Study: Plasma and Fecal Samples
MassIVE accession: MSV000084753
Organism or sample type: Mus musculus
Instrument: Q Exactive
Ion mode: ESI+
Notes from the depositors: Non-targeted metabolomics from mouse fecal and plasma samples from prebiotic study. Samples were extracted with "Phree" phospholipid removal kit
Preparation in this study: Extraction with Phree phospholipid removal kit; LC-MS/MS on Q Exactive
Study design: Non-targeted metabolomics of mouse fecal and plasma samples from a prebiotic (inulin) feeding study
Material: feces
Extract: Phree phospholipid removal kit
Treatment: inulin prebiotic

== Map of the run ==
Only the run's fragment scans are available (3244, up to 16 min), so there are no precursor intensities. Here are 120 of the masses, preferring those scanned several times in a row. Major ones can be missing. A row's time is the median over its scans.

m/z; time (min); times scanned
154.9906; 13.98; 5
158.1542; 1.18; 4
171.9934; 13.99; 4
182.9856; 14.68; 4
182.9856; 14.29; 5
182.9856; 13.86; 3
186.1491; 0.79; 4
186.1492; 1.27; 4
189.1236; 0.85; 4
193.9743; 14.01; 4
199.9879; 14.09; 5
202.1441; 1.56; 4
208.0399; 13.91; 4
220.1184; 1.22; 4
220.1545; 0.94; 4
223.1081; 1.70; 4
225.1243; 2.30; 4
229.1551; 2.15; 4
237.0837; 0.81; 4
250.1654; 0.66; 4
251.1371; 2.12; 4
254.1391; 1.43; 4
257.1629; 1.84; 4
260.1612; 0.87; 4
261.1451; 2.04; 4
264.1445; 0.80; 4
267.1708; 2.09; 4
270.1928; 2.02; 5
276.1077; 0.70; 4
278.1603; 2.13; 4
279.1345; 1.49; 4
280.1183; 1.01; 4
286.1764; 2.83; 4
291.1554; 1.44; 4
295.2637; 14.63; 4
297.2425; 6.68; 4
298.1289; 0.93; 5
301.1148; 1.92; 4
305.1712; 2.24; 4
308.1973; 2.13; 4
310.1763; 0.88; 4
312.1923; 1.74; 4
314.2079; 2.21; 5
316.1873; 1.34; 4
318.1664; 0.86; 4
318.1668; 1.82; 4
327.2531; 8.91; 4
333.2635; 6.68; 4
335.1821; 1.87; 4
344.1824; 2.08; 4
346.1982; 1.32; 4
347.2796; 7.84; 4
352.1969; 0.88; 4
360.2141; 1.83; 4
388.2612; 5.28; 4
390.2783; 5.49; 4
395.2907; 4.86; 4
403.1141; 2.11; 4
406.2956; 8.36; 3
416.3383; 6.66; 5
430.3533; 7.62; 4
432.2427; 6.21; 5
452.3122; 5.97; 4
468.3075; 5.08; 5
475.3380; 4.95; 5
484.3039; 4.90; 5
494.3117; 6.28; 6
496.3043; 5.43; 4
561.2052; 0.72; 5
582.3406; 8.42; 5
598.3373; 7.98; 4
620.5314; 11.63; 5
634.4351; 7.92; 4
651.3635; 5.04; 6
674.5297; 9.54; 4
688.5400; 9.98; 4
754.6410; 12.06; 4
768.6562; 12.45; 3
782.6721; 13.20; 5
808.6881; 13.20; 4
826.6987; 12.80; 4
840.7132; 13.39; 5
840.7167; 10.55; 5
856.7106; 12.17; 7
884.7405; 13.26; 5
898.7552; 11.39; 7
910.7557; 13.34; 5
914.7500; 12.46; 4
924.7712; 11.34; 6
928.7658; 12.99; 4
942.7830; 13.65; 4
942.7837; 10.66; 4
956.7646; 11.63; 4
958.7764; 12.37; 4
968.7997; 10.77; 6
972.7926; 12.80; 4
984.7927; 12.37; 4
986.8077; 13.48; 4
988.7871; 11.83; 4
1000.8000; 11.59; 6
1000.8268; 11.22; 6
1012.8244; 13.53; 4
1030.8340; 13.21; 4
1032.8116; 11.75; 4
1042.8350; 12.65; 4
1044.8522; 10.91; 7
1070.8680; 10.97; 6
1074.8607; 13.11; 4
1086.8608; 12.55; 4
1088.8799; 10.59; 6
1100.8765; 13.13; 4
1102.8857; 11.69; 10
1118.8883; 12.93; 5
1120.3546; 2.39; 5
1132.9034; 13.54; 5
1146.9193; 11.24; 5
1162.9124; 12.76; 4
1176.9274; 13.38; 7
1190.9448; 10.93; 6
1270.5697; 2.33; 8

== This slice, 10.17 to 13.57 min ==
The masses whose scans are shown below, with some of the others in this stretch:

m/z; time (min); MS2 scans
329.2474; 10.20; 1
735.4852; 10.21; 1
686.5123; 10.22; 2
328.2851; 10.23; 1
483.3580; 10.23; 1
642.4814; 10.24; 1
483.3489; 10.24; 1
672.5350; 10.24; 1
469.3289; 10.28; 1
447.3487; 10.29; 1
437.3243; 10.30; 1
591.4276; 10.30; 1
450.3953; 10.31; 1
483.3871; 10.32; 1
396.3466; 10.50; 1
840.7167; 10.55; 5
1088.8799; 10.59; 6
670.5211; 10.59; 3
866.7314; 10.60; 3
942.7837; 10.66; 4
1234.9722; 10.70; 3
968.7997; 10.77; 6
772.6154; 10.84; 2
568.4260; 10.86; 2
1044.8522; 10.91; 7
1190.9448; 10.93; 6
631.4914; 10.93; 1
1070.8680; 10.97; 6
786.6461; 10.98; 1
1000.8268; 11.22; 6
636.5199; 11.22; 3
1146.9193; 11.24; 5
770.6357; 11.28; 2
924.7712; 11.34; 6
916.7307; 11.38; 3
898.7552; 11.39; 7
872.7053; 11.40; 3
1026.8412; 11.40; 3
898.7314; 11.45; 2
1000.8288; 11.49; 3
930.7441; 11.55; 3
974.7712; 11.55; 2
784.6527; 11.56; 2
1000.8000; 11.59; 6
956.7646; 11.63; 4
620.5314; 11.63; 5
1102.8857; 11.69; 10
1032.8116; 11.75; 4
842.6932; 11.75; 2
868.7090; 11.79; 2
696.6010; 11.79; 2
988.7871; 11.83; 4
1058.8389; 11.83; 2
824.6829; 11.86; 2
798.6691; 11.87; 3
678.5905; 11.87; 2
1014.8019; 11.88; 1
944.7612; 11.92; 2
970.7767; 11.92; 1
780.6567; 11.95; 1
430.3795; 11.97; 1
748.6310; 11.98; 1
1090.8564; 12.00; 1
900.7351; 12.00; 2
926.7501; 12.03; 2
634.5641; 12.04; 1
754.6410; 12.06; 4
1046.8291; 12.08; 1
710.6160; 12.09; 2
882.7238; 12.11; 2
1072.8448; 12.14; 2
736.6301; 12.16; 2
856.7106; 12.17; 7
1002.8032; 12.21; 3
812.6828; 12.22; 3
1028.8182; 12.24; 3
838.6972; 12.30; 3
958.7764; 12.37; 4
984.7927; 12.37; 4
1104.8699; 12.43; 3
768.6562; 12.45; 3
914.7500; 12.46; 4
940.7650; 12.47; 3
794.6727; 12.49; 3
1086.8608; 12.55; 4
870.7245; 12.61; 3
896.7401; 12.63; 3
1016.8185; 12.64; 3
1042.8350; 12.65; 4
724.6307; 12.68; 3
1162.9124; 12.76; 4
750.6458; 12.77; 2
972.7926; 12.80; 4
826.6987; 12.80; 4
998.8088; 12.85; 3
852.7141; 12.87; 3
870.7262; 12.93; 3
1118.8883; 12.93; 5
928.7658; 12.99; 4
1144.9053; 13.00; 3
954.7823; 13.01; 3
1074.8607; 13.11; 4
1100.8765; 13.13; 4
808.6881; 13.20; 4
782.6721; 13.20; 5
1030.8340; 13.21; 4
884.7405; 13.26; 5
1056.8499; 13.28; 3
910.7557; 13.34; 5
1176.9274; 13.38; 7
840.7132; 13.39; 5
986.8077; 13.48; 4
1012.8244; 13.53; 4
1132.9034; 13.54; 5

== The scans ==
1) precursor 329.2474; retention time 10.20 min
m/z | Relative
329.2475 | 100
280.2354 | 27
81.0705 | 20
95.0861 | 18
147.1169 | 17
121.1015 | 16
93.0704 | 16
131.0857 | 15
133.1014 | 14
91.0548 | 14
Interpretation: Ion formula C22H33O2+; adduct and structure open. Confidence 1.00.
Peak assignments:
329.2475 precursor
147.1169 C11H15+ (loss of C11H18O2)
133.1014 C10H13+ (loss of C12H20O2)
131.0857 C10H11+ (loss of C12H22O2)
121.1015 C9H13+
95.0861 C7H11+
93.0704 C7H9+
91.0548 C7H7+
81.0705 C6H9+

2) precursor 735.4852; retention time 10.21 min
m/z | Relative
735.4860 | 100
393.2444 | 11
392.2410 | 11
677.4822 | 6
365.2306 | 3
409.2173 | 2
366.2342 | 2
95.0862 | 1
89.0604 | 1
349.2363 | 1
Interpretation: Likely formula C36H72O13 ([M+Na]+, ion C36H72NaO13+). Another ion of the same compound would help confirm this. Confidence 0.75.
Peak assignments:
735.4860 precursor
393.2444 C26H33O3+
95.0862 C7H11+
89.0604 C4H9O2+

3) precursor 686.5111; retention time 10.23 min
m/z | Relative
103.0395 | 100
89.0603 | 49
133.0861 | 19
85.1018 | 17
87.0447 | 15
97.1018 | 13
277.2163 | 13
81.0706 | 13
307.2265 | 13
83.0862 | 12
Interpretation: Fragments with one fitting formula: 133.0861 C6H13O3+, 103.0395 C4H7O3+, 97.1018 C7H13+, 89.0603 C4H9O2+, 87.0447 C4H7O2+, 85.1018 C6H13+, 83.0862 C6H11+, 81.0706 C6H9+. Often a marker: 133.0861 (polyethylene glycol unit), 89.0603 (polyethylene glycol unit); isomers are possible.

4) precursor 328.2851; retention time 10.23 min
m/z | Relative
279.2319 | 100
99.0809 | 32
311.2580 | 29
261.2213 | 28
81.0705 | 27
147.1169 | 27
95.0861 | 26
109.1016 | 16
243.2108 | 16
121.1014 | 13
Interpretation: Likely formula C19H34O3 ([M+NH4]+, ion C19H38NO3+). Confidence 0.91.
Peak assignments:
311.2580 C19H35O3+ (loss of NH3)
279.2319 C18H31O2+
261.2213 C18H29O+
243.2108 C18H27+
147.1169 C11H15+
121.1014 C9H13+
109.1016 C8H13+
99.0809 C6H11O+
95.0861 C7H11+
81.0705 C6H9+

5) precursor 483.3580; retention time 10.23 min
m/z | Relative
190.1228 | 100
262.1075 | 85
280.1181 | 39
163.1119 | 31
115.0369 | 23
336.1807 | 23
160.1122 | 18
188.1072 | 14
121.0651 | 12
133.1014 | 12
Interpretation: Fragments with one fitting formula: 160.1122 C11H14N+, 133.1014 C10H13+, 121.0651 C8H9O+.

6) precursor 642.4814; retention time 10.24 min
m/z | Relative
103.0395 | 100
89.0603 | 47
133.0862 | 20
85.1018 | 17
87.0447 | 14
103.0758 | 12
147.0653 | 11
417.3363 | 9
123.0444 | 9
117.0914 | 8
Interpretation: Tentatively CCCCCCCCCCCCCCOCCOCCOCCOCCOCCOCCOCCOCCOCC(=O)O or a related isomer (C32H64O11, [M+NH4]+). Confidence 0.59.
Peak assignments:
147.0653 C6H11O4+
133.0862 C6H13O3+
123.0444 C7H7O2+
117.0914 C6H13O2+
103.0758 C5H11O2+
103.0395 C4H7O3+
89.0603 C4H9O2+
87.0447 C4H7O2+
85.1018 C6H13+

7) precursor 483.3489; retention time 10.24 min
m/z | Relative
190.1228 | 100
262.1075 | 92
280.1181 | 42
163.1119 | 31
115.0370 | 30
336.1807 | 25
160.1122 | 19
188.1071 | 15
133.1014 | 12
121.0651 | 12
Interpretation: Fragments with one fitting formula: 160.1122 C11H14N+, 133.1014 C10H13+, 121.0651 C8H9O+.

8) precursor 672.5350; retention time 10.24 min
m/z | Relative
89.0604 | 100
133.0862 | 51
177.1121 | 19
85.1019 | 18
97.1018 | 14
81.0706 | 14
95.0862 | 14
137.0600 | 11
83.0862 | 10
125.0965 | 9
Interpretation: Fragments with one fitting formula: 133.0862 C6H13O3+, 125.0965 C8H13O+, 97.1018 C7H13+, 95.0862 C7H11+, 89.0604 C4H9O2+, 85.1019 C6H13+, 83.0862 C6H11+, 81.0706 C6H9+. Often a marker: 133.0862 (polyethylene glycol unit), 89.0604 (polyethylene glycol unit); isomers are possible.

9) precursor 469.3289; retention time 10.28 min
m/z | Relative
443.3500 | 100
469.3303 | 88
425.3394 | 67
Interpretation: Ion formula probably C25H45N2O6+. This scan alone may not settle the call.

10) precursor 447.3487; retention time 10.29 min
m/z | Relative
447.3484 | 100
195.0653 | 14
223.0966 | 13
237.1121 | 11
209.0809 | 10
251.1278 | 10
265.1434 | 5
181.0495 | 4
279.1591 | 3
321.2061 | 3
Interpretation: Ion formula probably C28H47O4+. Confidence 0.75.
Peak assignments:
447.3484 precursor
321.2061 C19H29O4+ (loss of C9H18)
279.1591 C16H23O4+ (loss of C12H24)
265.1434 C15H21O4+ (loss of C13H26)
251.1278 C14H19O4+ (loss of C14H28)
237.1121 C13H17O4+
223.0966 C12H15O4+
209.0809 C11H13O4+
195.0653 C10H11O4+
181.0495 C9H9O4+

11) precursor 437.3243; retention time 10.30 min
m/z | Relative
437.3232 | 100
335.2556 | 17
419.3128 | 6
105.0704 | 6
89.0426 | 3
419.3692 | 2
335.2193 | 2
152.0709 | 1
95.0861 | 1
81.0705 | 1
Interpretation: Ranked ion formulas (unconfirmed): C24H46NaO5+, score 0.23. Fragments with one fitting formula: 152.0709 C8H10NO2+, 105.0704 C8H9+, 95.0861 C7H11+, 81.0705 C6H9+.

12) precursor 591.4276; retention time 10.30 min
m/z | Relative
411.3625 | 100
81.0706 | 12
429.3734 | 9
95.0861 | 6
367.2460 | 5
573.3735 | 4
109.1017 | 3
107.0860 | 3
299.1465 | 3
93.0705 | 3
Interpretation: Tentatively CCC(CCC(C)C1CCC2C3C(=O)C=C4CC(OC5OC(CO)C(O)C(O)C5O)CCC4(C)C3CCC12C)C(C)C or a related isomer (C35H58O7, [M+H]+). This scan alone may not settle the call. Confidence 0.60.
Peak assignments:
429.3734 C29H49O2+ (loss of C6H10O5)
411.3625 C29H47O+ (loss of C6H12O6)
95.0861 C7H11+
81.0706 C6H9+

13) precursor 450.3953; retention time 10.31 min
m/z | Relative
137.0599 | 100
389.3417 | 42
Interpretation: Ranked ion formulas (unconfirmed): C28H52NO3+, score 0.84. Top candidate: [M+H]+ of C28H51NO3. Under C28H52NO3+: fragments: 389.3417 C26H45O2+, 137.0599 C8H9O2+.

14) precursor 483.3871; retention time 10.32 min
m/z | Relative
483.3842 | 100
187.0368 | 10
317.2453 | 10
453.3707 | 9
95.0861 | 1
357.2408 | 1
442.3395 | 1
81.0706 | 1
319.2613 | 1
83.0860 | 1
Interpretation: Fragments with one fitting formula: 95.0861 C7H11+, 83.0860 C6H11+, 81.0706 C6H9+.

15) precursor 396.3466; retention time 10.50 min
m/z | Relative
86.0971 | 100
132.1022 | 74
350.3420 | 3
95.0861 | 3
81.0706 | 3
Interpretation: Likely formula C24H45NO3 ([M+H]+, ion C24H46NO3+). Confidence 0.98.
Peak assignments:
132.1022 C6H14NO2+
86.0971 C5H12N+

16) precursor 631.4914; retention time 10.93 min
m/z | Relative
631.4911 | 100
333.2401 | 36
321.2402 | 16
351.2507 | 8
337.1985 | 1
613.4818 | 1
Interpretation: Ranked ion formulas (unconfirmed): C37H68NaO6+, score 0.25; C34H67N2O8+, score 0.25.

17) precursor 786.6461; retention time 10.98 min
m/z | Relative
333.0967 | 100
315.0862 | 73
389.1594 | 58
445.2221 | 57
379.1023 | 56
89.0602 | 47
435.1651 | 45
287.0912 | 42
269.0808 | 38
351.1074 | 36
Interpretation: Fragments with one fitting formula: 89.0602 C4H9O2+. Often a marker: 89.0602 (polyethylene glycol unit); isomers are possible.

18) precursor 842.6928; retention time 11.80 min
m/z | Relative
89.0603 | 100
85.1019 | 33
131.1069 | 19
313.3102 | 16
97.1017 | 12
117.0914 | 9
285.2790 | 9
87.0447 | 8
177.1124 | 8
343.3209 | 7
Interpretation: Ion formula probably C45H96NO12+. Confidence 0.61.
Peak assignments:
343.3209 C21H43O3+
313.3102 C20H41O2+
285.2790 C18H37O2+
131.1069 C7H15O2+
117.0914 C6H13O2+
97.1017 C7H13+
87.0447 C4H7O2+
85.1019 C6H13+

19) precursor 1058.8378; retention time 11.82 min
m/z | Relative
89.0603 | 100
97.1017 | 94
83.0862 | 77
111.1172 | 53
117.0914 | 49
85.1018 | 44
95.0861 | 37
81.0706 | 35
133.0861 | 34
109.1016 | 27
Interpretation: Fragments with one fitting formula: 133.0861 C6H13O3+, 117.0914 C6H13O2+, 111.1172 C8H15+, 109.1016 C8H13+, 97.1017 C7H13+, 95.0861 C7H11+, 89.0603 C4H9O2+, 85.1018 C6H13+, 83.0862 C6H11+, 81.0706 C6H9+. Often a marker: 133.0861 (polyethylene glycol unit), 89.0603 (polyethylene glycol unit); isomers are possible.

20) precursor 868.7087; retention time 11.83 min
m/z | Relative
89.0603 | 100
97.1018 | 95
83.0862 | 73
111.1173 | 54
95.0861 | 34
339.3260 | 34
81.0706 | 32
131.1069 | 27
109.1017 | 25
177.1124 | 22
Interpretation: Ion formula probably C47H98NO12+. Confidence 0.55.
Peak assignments:
339.3260 C22H43O2+
131.1069 C7H15O2+
111.1173 C8H15+
109.1017 C8H13+
97.1018 C7H13+
95.0861 C7H11+
83.0862 C6H11+
81.0706 C6H9+

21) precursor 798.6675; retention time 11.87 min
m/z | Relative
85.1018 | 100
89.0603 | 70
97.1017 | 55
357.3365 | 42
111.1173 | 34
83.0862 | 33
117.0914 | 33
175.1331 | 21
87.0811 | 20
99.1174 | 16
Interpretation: Fragments with one fitting formula: 117.0914 C6H13O2+, 111.1173 C8H15+, 99.1174 C7H15+, 97.1017 C7H13+, 89.0603 C4H9O2+, 87.0811 C5H11O+, 85.1018 C6H13+, 83.0862 C6H11+. Often a marker: 89.0603 (polyethylene glycol unit); isomers are possible.

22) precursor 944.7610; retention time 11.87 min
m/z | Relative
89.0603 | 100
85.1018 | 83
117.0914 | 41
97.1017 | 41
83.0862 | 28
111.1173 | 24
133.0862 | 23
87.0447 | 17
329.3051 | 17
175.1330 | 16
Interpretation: Fragments with one fitting formula: 133.0862 C6H13O3+, 117.0914 C6H13O2+, 111.1173 C8H15+, 97.1017 C7H13+, 89.0603 C4H9O2+, 87.0447 C4H7O2+, 85.1018 C6H13+, 83.0862 C6H11+. Often a marker: 133.0862 (polyethylene glycol unit), 89.0603 (polyethylene glycol unit); isomers are possible.

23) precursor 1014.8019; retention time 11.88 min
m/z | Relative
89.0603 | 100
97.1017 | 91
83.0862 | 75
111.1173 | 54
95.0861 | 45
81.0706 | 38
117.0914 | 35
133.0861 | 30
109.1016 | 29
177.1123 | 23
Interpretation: Fragments with one fitting formula: 133.0861 C6H13O3+, 117.0914 C6H13O2+, 111.1173 C8H15+, 109.1016 C8H13+, 97.1017 C7H13+, 95.0861 C7H11+, 89.0603 C4H9O2+, 83.0862 C6H11+, 81.0706 C6H9+. Often a marker: 133.0861 (polyethylene glycol unit), 89.0603 (polyethylene glycol unit); isomers are possible.

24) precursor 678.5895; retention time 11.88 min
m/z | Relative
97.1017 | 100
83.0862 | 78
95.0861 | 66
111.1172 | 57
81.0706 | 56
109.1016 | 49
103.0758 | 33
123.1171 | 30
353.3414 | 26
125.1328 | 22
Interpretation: Ion formula probably C38H80NO8+. Another ion of the same compound would help confirm this. Confidence 0.83.
Peak assignments:
353.3414 C23H45O2+
125.1328 C9H17+
123.1171 C9H15+
111.1172 C8H15+
109.1016 C8H13+
103.0758 C5H11O2+
97.1017 C7H13+
95.0861 C7H11+
83.0862 C6H11+
81.0706 C6H9+

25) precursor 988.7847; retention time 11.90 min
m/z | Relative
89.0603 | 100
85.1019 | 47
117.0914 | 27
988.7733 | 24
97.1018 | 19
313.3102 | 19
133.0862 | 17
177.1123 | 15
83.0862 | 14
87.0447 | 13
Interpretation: Fragments with one fitting formula: 133.0862 C6H13O3+, 117.0914 C6H13O2+, 97.1018 C7H13+, 89.0603 C4H9O2+, 87.0447 C4H7O2+, 85.1019 C6H13+, 83.0862 C6H11+. Often a marker: 133.0862 (polyethylene glycol unit), 89.0603 (polyethylene glycol unit); isomers are possible.

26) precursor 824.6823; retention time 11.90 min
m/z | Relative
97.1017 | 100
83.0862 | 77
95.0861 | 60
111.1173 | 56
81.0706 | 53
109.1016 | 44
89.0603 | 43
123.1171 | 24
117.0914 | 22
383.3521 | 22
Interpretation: Fragments with one fitting formula: 123.1171 C9H15+, 117.0914 C6H13O2+, 111.1173 C8H15+, 109.1016 C8H13+, 97.1017 C7H13+, 95.0861 C7H11+, 89.0603 C4H9O2+, 83.0862 C6H11+, 81.0706 C6H9+. Often a marker: 89.0603 (polyethylene glycol unit); isomers are possible.

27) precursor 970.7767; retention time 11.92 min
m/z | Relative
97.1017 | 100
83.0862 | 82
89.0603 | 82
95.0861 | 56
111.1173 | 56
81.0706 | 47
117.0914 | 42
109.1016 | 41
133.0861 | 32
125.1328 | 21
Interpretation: Fragments with one fitting formula: 133.0861 C6H13O3+, 125.1328 C9H17+, 117.0914 C6H13O2+, 111.1173 C8H15+, 109.1016 C8H13+, 97.1017 C7H13+, 95.0861 C7H11+, 89.0603 C4H9O2+, 83.0862 C6H11+, 81.0706 C6H9+. Often a marker: 133.0861 (polyethylene glycol unit), 89.0603 (polyethylene glycol unit); isomers are possible.

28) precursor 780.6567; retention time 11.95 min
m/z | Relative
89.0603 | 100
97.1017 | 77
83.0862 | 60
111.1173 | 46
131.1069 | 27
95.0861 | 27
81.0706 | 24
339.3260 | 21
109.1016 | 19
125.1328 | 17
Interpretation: Ion formula probably C43H90NO10+. Confidence 0.50.
Peak assignments:
339.3260 C22H43O2+
131.1069 C7H15O2+
125.1328 C9H17+
111.1173 C8H15+
109.1016 C8H13+
97.1017 C7H13+
95.0861 C7H11+
83.0862 C6H11+
81.0706 C6H9+

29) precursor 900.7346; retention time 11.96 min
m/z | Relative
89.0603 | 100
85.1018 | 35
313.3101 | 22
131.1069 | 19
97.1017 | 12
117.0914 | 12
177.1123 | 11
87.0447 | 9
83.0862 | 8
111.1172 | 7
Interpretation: Likely formula C48H98O13 ([M+NH4]+, ion C48H102NO13+). Confidence 0.80.
Peak assignments:
313.3101 C20H41O2+
131.1069 C7H15O2+
117.0914 C6H13O2+
111.1172 C8H15+
97.1017 C7H13+
87.0447 C4H7O2+
85.1018 C6H13+
83.0862 C6H11+

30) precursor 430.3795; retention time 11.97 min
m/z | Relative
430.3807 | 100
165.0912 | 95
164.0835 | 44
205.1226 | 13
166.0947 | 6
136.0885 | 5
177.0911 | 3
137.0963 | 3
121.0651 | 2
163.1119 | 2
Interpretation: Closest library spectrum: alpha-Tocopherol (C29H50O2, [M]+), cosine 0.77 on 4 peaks; too weak to name it.

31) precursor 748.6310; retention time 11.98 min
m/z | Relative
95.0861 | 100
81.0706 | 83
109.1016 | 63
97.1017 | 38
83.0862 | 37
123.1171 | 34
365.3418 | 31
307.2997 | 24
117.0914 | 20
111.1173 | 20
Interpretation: Ranked ion formulas (unconfirmed): C42H86NO9+, score 0.64. Under C42H86NO9+: assigned ions: 365.3418 C24H45O2+, 307.2997 C21H39O+, 123.1171 C9H15+, 117.0914 C6H13O2+, 111.1173 C8H15+, 109.1016 C8H13+, 97.1017 C7H13+, 95.0861 C7H11+, 83.0862 C6H11+, 81.0706 C6H9+.

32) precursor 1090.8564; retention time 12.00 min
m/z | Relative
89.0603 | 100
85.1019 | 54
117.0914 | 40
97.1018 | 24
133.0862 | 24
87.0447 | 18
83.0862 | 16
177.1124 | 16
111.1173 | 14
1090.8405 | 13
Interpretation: Fragments with one fitting formula: 133.0862 C6H13O3+, 117.0914 C6H13O2+, 111.1173 C8H15+, 97.1018 C7H13+, 89.0603 C4H9O2+, 87.0447 C4H7O2+, 85.1019 C6H13+, 83.0862 C6H11+. Often a marker: 133.0862 (polyethylene glycol unit), 89.0603 (polyethylene glycol unit); isomers are possible.

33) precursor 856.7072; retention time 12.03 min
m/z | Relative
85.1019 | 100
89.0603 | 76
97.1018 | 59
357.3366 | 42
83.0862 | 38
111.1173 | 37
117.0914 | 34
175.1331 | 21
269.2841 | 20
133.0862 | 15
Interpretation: Ion formula probably C46H98NO12+. Confidence 0.53.
Peak assignments:
357.3366 C22H45O3+
269.2841 C18H37O+
175.1331 C9H19O3+
117.0914 C6H13O2+
111.1173 C8H15+
97.1018 C7H13+
85.1019 C6H13+
83.0862 C6H11+

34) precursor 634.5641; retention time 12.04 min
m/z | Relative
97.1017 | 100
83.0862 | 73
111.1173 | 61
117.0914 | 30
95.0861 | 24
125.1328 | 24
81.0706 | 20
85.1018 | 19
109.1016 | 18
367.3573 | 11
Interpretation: Ion formula probably C36H76NO7+. Confidence 0.69.
Peak assignments:
125.1328 C9H17+
117.0914 C6H13O2+
111.1173 C8H15+
109.1016 C8H13+
97.1017 C7H13+
95.0861 C7H11+
85.1018 C6H13+
83.0862 C6H11+
81.0706 C6H9+
Chance of each structure for C36H72O7 [M+NH4]+:
CCCCCCCCC=CCCCCCCCCOCC(C)OCC(C)OCC(C)OCC(C)OCC(C)OCC(C)O (in silico) (0.15)
not listed (0.85)

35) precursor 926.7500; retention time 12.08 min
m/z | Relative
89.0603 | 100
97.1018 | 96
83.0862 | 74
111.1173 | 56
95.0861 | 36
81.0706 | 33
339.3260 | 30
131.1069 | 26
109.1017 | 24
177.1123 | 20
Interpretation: Ion formula probably C50H104NO13+. Confidence 0.52.
Peak assignments:
339.3260 C22H43O2+
131.1069 C7H15O2+
111.1173 C8H15+
109.1017 C8H13+
97.1018 C7H13+
95.0861 C7H11+
83.0862 C6H11+
81.0706 C6H9+

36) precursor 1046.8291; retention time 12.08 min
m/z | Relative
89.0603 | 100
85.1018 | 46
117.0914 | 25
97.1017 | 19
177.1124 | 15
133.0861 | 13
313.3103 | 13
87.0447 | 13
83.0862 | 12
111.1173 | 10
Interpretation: Fragments with one fitting formula: 133.0861 C6H13O3+, 117.0914 C6H13O2+, 111.1173 C8H15+, 97.1017 C7H13+, 89.0603 C4H9O2+, 87.0447 C4H7O2+, 85.1018 C6H13+, 83.0862 C6H11+. Often a marker: 89.0603 (polyethylene glycol unit); isomers are possible.

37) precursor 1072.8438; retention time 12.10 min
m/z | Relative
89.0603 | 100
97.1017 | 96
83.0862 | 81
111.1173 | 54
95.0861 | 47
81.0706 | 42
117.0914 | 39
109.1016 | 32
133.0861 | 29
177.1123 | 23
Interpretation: Fragments with one fitting formula: 133.0861 C6H13O3+, 117.0914 C6H13O2+, 111.1173 C8H15+, 109.1016 C8H13+, 97.1017 C7H13+, 95.0861 C7H11+, 89.0603 C4H9O2+, 83.0862 C6H11+, 81.0706 C6H9+. Often a marker: 133.0861 (polyethylene glycol unit), 89.0603 (polyethylene glycol unit); isomers are possible.

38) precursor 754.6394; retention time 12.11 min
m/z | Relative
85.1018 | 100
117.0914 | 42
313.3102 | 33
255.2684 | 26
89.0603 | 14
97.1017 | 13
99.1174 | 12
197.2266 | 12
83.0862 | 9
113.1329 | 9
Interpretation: Likely formula C41H84O10 ([M+NH4]+, ion C41H88NO10+). Confidence 0.86.
Peak assignments:
313.3102 C20H41O2+
255.2684 C17H35O+
197.2266 C14H29+
117.0914 C6H13O2+
113.1329 C8H17+
99.1174 C7H15+
97.1017 C7H13+
85.1018 C6H13+
83.0862 C6H11+
Chance of each structure for C41H84O10 [M+NH4]+:
CCCCCCCCCCCCCCOCC(C)OCC(C)OCC(C)OCC(C)OCC(C)OCC(C)OCC(C)OCC(C)OCC(C)O (in silico) (0.20)
not listed (0.80)

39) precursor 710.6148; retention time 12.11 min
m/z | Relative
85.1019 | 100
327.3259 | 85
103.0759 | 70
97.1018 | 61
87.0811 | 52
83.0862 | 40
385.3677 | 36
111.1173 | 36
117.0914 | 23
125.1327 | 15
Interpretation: Ion formula probably C39H84NO9+. Confidence 0.54.
Peak assignments:
385.3677 C24H49O3+
327.3259 C21H43O2+
125.1327 C9H17+
117.0914 C6H13O2+
111.1173 C8H15+
103.0759 C5H11O2+
97.1018 C7H13+
87.0811 C5H11O+
85.1019 C6H13+
83.0862 C6H11+

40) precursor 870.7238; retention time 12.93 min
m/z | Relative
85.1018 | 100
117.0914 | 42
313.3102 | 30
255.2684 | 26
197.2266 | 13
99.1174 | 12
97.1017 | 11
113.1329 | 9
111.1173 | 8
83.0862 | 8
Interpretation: Ion formula probably C47H100NO12+. Confidence 0.66.
Peak assignments:
313.3102 C20H41O2+
255.2684 C17H35O+
197.2266 C14H29+
117.0914 C6H13O2+
113.1329 C8H17+
111.1173 C8H15+
99.1174 C7H15+
97.1017 C7H13+
85.1018 C6H13+
83.0862 C6H11+
Chance of each structure for C47H96O12 [M+NH4]+:
CCCCCCCCCCCCCCOCC(C)OCC(C)OCC(C)OCC(C)OCC(C)OCC(C)OCC(C)OCC(C)OCC(C)OCC(C)OCC(C)O (in silico) (0.12)
not listed (0.88)

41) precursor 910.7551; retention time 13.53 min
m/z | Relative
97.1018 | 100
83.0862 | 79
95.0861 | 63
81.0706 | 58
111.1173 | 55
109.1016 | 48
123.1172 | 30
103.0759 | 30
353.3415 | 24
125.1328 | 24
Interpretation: Fragments with one fitting formula: 125.1328 C9H17+, 123.1172 C9H15+, 111.1173 C8H15+, 109.1016 C8H13+, 103.0759 C5H11O2+, 97.1018 C7H13+, 95.0861 C7H11+, 83.0862 C6H11+, 81.0706 C6H9+.

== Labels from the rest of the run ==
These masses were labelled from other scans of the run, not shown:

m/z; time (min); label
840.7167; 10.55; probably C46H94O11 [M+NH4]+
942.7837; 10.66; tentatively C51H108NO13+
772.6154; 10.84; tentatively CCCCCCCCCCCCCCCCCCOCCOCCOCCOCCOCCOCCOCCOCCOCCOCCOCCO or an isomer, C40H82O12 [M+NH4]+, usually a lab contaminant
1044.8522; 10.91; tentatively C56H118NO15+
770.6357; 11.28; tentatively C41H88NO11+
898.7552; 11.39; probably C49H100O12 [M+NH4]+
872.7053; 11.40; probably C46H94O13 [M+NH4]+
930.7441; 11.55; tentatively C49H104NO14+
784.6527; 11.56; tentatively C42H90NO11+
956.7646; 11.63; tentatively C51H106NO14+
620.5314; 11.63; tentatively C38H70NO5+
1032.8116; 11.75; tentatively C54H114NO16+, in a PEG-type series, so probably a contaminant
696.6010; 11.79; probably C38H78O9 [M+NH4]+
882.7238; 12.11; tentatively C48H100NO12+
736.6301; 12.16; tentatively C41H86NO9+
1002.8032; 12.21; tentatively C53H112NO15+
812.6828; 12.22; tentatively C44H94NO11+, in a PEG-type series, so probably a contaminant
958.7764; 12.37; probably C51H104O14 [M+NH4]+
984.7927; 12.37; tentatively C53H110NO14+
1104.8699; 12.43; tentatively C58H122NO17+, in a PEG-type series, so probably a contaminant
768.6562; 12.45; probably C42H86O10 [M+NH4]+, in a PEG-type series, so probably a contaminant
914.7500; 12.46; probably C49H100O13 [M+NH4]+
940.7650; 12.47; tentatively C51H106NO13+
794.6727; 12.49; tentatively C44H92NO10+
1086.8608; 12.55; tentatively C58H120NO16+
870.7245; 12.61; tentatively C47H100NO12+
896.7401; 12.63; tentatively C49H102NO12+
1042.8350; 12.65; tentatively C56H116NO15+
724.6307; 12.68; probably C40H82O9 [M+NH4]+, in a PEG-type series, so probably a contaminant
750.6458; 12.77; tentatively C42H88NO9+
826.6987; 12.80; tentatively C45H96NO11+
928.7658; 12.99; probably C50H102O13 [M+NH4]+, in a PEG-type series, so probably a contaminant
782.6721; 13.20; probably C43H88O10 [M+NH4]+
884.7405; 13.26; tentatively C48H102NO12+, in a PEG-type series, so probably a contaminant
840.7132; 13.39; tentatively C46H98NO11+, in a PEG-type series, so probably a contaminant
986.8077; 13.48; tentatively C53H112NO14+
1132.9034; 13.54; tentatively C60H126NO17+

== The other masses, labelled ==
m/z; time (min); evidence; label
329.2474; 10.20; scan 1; C22H33O2+
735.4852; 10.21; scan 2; probably C36H72O13 [M+Na]+
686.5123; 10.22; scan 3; no label
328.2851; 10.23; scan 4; probably C19H34O3 [M+NH4]+
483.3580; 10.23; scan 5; no label
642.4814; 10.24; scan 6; tentatively CCCCCCCCCCCCCCOCCOCCOCCOCCOCCOCCOCCOCCOCC(=O)O or an isomer, C32H64O11 [M+NH4]+, usually a lab contaminant
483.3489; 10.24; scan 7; no label
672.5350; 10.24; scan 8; no label
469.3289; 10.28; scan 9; tentatively C25H45N2O6+
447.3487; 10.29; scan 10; tentatively C28H47O4+
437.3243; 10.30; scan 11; no label
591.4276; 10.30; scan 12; tentatively CCC(CCC(C)C1CCC2C3C(=O)C=C4CC(OC5OC(CO)C(O)C(O)C5O)CCC4(C)C3CCC12C)C(C)C or an isomer, C35H58O7 [M+H]+
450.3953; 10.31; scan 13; no label
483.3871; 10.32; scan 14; no label
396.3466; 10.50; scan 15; probably C24H45NO3 [M+H]+
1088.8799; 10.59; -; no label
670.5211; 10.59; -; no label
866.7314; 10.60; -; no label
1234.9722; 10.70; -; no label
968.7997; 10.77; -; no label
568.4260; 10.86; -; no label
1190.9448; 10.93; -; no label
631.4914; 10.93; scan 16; no label
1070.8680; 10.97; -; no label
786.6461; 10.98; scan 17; no label
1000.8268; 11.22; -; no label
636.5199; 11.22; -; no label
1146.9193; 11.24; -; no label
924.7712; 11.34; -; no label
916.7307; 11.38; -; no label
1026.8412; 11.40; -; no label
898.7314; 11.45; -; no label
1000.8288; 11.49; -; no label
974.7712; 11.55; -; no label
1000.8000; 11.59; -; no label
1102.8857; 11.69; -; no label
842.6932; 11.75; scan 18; tentatively C45H96NO12+
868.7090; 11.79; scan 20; tentatively C47H98NO12+
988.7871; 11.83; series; probably a PEG-type polymer or detergent, in a series 44.026 Da apart in neutral mass
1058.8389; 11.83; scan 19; no label
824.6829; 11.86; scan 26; no label
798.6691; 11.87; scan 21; no label
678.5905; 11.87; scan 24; tentatively C38H80NO8+
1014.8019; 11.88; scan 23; no label
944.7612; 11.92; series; probably a PEG-type polymer or detergent, in a series 44.026 Da apart in neutral mass
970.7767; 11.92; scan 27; no label
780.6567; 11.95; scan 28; tentatively C43H90NO10+
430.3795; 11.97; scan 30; no label
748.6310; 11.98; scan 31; no label
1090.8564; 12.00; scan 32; no label
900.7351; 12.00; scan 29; probably C48H98O13 [M+NH4]+, in a PEG-type series, so probably a contaminant
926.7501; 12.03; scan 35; tentatively C50H104NO13+
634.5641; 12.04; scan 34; tentatively C36H76NO7+
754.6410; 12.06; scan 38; probably C41H84O10 [M+NH4]+
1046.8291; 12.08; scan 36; no label
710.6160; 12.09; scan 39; tentatively C39H84NO9+
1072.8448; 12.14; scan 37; no label
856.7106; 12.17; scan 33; tentatively C46H98NO12+, in a PEG-type series, so probably a contaminant
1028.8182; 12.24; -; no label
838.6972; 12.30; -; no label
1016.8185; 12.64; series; probably a PEG-type polymer or detergent, in a series 44.026 Da apart in neutral mass
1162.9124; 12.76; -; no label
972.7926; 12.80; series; probably a PEG-type polymer or detergent, in a series 44.026 Da apart in neutral mass
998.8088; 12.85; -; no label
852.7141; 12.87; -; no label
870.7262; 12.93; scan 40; tentatively C47H100NO12+
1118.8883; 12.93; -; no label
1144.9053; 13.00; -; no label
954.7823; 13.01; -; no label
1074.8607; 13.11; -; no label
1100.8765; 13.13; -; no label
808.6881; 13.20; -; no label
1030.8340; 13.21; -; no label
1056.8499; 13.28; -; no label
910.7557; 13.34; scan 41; no label
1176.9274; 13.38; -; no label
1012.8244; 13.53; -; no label